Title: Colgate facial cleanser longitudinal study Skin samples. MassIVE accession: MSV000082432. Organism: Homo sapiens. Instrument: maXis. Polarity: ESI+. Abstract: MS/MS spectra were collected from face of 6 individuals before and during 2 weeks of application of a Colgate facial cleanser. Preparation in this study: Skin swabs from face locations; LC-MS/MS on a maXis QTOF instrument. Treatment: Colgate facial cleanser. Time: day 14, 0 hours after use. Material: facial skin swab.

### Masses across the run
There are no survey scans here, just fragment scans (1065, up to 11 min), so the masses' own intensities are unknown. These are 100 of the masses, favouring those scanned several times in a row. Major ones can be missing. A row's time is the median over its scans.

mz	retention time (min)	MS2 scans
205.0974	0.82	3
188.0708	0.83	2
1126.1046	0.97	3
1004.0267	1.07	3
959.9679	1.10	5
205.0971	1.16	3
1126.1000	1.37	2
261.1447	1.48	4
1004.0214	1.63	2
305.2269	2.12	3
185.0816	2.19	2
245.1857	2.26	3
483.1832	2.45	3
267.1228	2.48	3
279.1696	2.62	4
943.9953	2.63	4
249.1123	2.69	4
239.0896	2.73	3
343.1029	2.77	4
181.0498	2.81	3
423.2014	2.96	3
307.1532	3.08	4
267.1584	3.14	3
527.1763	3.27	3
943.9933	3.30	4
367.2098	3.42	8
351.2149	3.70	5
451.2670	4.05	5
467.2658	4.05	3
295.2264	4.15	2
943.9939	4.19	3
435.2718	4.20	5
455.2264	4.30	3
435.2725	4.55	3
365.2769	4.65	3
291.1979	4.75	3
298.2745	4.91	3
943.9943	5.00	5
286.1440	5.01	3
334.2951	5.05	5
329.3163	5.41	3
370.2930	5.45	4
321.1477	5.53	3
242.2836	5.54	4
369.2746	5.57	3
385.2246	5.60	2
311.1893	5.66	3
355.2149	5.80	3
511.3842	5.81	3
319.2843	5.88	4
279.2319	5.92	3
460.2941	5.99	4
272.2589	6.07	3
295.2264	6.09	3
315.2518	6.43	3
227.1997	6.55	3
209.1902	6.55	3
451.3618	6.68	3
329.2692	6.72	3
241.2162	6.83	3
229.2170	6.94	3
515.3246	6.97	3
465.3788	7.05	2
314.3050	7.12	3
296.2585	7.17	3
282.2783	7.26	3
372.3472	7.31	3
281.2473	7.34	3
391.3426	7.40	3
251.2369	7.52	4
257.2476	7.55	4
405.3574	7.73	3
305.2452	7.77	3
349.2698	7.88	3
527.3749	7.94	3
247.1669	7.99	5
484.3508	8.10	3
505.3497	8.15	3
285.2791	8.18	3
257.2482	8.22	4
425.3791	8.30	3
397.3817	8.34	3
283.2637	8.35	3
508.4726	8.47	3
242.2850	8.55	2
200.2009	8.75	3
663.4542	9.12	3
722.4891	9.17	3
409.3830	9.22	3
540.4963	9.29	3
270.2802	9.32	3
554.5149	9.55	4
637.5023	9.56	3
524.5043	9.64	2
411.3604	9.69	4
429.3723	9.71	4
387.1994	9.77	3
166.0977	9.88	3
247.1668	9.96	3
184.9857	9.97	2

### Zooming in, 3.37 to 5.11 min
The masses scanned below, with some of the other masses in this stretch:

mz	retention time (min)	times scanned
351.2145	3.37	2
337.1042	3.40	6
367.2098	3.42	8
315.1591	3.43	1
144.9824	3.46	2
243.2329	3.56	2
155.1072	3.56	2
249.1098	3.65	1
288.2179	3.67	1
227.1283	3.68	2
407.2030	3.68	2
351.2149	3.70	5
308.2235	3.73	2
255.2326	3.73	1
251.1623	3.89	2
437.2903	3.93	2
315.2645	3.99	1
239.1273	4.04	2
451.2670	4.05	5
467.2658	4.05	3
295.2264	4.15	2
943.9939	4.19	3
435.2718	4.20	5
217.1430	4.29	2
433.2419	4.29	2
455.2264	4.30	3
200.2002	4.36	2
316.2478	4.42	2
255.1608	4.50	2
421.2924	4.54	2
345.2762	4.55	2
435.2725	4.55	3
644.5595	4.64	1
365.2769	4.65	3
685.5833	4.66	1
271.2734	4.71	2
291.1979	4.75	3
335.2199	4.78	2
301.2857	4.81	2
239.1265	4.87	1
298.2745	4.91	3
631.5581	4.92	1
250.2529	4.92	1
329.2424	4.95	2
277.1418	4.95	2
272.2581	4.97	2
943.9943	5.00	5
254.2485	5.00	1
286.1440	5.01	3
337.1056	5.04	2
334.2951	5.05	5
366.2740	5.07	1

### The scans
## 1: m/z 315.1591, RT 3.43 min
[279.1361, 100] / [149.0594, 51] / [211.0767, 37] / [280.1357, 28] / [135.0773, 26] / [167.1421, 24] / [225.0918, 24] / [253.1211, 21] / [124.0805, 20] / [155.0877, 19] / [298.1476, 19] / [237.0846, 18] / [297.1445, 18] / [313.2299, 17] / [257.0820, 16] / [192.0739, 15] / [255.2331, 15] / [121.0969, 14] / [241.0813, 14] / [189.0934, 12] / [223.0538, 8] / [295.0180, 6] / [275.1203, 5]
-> Ion C19H23O4+, likely [M+H]+ of C19H22O4; structure open.
Peaks: 149.0594 C9H9O2+ (C10H14O2 lost) | 167.1421 C11H19O+ (C8H4O3 lost) | 211.0767 C14H11O2+ (C5H12O2 lost) | 225.0918 C15H13O2+ (C4H10O2 lost) | 253.1211 C17H17O2+ (C2H6O2 lost) | 257.0820 C15H13O4+ (C4H10 lost) | 279.1361 C19H19O2+ (2 H2O lost)

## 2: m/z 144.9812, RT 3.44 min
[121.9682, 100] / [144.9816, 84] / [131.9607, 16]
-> Likely iron adduct ion: FeC3H7NO2+. A better scan would help confirm this.

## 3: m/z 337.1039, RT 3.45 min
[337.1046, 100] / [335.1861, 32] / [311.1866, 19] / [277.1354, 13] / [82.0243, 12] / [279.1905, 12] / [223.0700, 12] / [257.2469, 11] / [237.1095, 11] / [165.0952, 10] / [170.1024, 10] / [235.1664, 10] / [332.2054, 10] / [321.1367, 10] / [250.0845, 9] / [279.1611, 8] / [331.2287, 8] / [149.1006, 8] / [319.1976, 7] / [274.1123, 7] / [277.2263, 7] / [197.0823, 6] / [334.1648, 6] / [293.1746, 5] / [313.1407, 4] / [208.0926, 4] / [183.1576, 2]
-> Composition C18H18NaO5+; not identified further. This ion alone may not settle the call. Some main peaks are unassigned, so the spectrum may be mixed.

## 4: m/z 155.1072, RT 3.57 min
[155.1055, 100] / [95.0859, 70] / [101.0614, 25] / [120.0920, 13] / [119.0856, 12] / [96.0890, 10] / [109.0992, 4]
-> Ion C9H15O2+, likely [M+H]+ of C9H14O2; structure open.
Peaks: 95.0859 C7H11+ (C2H4O2 lost) | 119.0856 C9H11+ (2 H2O lost) | 155.1055 C9H15O2+ (precursor)

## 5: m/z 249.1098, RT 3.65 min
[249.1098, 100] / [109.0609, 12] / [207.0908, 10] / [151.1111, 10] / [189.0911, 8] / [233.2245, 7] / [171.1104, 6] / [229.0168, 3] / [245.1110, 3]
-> Ion formula probably C12H18NaO4+.
Peaks: 109.0609 C5H10NaO+ (C7H8O3 lost) | 151.1111 C10H15O+ (C2H3NaO3 lost) | 189.0911 C12H13O2+ | 249.1098 C12H18NaO4+ (precursor)
Chance of each structure for C12H18O4 [M+Na]+: CC(=O)OC1(C)C(=O)OC2CC(C)CCC21: 12% | none of these: 88%

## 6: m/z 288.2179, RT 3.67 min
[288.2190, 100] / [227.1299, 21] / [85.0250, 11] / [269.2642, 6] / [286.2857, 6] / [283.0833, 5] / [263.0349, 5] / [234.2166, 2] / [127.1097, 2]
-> Ion formula probably C15H30NO4+. A better scan would help confirm this.

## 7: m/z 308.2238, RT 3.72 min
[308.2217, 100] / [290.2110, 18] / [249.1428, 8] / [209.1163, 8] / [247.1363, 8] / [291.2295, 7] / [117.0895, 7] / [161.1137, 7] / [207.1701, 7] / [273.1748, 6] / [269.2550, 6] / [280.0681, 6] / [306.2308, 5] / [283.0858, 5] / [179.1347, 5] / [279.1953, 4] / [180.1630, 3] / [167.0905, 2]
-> Ion formula probably C18H30NO3+. A better scan would help confirm this.

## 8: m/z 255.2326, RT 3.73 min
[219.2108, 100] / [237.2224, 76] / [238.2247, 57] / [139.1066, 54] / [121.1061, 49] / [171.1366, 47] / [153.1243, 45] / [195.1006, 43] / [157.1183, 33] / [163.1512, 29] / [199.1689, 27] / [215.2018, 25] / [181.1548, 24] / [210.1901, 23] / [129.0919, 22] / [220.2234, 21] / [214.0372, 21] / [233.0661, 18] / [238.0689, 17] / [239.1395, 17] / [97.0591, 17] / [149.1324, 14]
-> Ion C16H31O2+, likely [M+H]+ of C16H30O2; structure open. Some main peaks are unassigned, so the spectrum may be mixed.

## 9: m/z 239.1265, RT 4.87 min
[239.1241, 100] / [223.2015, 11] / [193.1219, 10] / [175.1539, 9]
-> Ion formula probably C11H20NaO4+. A better scan would help confirm this.

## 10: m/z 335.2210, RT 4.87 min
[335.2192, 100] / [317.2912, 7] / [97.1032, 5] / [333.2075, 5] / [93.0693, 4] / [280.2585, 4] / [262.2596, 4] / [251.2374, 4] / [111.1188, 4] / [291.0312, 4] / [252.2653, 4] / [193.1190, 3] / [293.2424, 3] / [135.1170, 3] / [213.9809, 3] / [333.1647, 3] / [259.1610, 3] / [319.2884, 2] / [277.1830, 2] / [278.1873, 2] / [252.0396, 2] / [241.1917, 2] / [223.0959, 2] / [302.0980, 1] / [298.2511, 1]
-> Ion formula probably C18H32NaO4+. A better scan would help confirm this.

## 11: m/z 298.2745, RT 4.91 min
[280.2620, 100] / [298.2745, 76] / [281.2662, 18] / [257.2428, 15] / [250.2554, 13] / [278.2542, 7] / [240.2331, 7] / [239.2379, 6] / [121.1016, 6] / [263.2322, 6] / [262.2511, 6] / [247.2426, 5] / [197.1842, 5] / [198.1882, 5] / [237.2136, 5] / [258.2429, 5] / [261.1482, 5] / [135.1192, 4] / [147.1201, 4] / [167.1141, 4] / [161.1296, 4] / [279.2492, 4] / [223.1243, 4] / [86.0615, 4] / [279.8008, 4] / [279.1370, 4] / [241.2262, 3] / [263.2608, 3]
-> Ion C18H36NO2+, likely [M+H]+ of C18H35NO2; structure open.
Peaks: 121.1016 C9H13+ | 239.2379 C16H31O+ (C2H5NO lost) | 240.2331 C15H30NO+ (C3H6O lost) | 258.2429 C15H32NO2+ (C3H4 lost) | 262.2511 C18H32N+ (2 H2O lost) | 280.2620 C18H34NO+ (H2O lost) | 298.2745 C18H36NO2+ (precursor)

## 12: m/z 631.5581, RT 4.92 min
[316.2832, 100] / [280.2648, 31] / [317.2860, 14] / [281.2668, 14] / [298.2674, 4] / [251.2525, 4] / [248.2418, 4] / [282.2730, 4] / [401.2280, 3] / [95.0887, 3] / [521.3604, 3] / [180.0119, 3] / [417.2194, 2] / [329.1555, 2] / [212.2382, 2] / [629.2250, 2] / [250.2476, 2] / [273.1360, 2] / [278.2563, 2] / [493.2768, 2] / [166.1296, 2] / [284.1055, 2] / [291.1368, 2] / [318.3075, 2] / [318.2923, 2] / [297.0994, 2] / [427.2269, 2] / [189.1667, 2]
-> Ion formula probably C36H75N2O6+.
Peaks: 280.2648 C18H34NO+ | 316.2832 C18H38NO3+

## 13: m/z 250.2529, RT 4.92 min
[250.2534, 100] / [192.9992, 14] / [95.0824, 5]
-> Composition C17H32N+; not identified further. A better scan would help confirm this.

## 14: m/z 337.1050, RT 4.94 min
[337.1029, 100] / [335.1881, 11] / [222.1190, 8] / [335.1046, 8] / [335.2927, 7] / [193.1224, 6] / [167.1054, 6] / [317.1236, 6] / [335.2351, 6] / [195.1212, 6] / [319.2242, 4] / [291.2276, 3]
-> Ion formula probably C18H18NaO5+. This ion alone may not settle the call.

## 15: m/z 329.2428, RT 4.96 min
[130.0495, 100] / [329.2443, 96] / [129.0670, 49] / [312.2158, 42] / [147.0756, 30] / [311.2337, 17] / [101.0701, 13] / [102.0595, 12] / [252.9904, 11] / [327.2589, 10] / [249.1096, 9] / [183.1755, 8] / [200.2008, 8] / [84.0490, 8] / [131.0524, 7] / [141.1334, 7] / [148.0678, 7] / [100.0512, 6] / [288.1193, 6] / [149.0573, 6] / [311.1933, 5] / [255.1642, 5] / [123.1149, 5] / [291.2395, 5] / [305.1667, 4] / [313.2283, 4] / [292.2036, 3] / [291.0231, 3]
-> Tentatively 5-amino-2-(dodecanoylamino)-5-oxopentanoic acid, CCCCCCCCCCCC(=O)NC(CCC(N)=O)C(=O)O or a related isomer (C17H32N2O4, [M+H]+).
Peaks: 101.0701 C4H9N2O+ | 129.0670 C5H9N2O2+ | 130.0495 C5H8NO3+ (C12H25NO lost) | 147.0756 C5H11N2O3+ (C12H22O lost) | 183.1755 C12H23O+ (C5H10N2O3 lost) | 200.2008 C12H26NO+ (C5H7NO3 lost) | 311.2337 C17H31N2O3+ (H2O lost) | 312.2158 C17H30NO4+ (NH3 lost) | 329.2443 C17H33N2O4+ (precursor)

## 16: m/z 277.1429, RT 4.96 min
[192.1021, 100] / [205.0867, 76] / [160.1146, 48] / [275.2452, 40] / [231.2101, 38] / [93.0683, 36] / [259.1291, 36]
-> Ion formula probably C14H22NaO4+. A better scan would help confirm this.

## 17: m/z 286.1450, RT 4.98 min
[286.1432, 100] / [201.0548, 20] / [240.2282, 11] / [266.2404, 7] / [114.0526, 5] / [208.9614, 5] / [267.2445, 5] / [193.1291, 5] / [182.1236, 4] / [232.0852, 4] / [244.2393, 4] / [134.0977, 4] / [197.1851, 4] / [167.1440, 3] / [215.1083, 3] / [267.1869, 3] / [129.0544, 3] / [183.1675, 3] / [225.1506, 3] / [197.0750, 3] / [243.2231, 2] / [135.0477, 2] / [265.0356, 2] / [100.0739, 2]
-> Composition C17H20NO3+; not identified further. A better scan would help confirm this.

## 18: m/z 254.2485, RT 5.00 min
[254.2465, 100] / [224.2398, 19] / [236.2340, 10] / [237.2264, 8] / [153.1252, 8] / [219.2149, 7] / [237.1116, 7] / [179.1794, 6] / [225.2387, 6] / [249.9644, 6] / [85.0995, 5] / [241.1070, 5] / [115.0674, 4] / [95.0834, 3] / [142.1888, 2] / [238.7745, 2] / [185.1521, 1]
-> Composition C16H32NO+; not identified further. A better scan would help confirm this.

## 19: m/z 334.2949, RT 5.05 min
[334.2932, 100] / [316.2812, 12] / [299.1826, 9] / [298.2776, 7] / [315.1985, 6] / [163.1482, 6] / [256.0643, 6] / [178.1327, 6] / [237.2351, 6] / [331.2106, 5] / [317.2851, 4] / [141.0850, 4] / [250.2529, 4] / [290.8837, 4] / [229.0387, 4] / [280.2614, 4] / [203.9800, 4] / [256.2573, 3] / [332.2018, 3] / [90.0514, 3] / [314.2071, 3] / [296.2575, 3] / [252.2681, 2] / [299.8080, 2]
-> Ion formula probably C18H40NO4+.

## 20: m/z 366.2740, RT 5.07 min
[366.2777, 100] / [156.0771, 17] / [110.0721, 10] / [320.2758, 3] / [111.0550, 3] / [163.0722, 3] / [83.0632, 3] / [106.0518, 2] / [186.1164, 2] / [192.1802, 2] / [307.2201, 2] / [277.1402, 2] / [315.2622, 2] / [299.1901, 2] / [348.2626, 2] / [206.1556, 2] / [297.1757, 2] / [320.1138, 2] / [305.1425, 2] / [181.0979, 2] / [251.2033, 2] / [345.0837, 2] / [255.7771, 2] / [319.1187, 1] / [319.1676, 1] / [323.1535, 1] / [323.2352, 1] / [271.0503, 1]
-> Likely C14:0 N-Acyl Histidine, CCCCCCCCCCCCCC(=O)NC(Cc1cnc[nH]1)C(=O)O or a close isomer (C20H35N3O3, [M+H]+).
Peaks: 110.0721 C5H8N3+ | 111.0550 C5H7N2O+ | 156.0771 C6H10N3O2+ | 181.0979 C9H13N2O2+ (C11H23NO lost) | 348.2626 C20H34N3O2+ (H2O lost) | 366.2777 C20H36N3O3+ (precursor)

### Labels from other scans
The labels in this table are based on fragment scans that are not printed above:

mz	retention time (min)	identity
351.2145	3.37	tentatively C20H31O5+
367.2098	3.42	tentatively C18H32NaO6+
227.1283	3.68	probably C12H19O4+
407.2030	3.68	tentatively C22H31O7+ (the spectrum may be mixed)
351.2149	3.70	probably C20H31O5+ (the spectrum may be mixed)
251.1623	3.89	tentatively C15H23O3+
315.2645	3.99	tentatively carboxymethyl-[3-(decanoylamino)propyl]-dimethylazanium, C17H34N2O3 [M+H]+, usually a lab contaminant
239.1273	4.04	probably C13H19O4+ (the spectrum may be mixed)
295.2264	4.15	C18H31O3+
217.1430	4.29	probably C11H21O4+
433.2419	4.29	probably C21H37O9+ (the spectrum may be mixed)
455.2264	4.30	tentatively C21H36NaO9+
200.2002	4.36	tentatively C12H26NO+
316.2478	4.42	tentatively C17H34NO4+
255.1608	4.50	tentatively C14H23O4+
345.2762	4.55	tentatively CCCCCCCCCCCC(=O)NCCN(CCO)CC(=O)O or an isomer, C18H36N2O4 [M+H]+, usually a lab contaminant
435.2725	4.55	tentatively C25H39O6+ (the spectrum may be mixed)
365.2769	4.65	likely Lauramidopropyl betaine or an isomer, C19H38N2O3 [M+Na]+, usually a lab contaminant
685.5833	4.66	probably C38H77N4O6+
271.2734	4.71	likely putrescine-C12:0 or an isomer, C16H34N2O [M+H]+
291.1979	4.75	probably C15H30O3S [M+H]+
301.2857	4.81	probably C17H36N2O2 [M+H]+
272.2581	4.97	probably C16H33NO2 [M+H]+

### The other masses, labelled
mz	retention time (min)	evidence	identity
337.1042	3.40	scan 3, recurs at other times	probably C18H18NaO5+ (the spectrum may be mixed) (perhaps background, or a peak's tail)
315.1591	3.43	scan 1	probably C19H22O4 [M+H]+
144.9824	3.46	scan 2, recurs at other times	probably an iron adduct ion (perhaps background, or a peak's tail)
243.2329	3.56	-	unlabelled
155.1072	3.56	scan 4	probably C9H14O2 [M+H]+
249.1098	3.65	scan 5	tentatively C12H18NaO4+
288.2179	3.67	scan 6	tentatively C15H30NO4+
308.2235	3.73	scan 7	tentatively C18H30NO3+
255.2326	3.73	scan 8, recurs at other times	probably C16H30O2 [M+H]+ (the spectrum may be mixed) (perhaps background, or a peak's tail)
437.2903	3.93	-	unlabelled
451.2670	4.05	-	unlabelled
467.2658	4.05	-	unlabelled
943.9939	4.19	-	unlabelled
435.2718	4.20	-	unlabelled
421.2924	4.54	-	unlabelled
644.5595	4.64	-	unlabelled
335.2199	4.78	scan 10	tentatively C18H32NaO4+
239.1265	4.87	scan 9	tentatively C11H20NaO4+
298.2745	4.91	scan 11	probably C18H35NO2 [M+H]+
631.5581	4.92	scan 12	tentatively C36H75N2O6+
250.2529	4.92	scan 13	probably C17H32N+
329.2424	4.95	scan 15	tentatively 5-amino-2-(dodecanoylamino)-5-oxopentanoic acid or an isomer, C17H32N2O4 [M+H]+
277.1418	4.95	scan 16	tentatively C14H22NaO4+
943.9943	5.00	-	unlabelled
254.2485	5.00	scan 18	probably C16H32NO+
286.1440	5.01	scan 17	probably C17H20NO3+
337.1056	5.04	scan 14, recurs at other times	tentatively C18H18NaO5+ (perhaps background, or a peak's tail)
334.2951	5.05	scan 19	tentatively C18H40NO4+
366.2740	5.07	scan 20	likely C14:0 N-Acyl Histidine or an isomer, C20H35N3O3 [M+H]+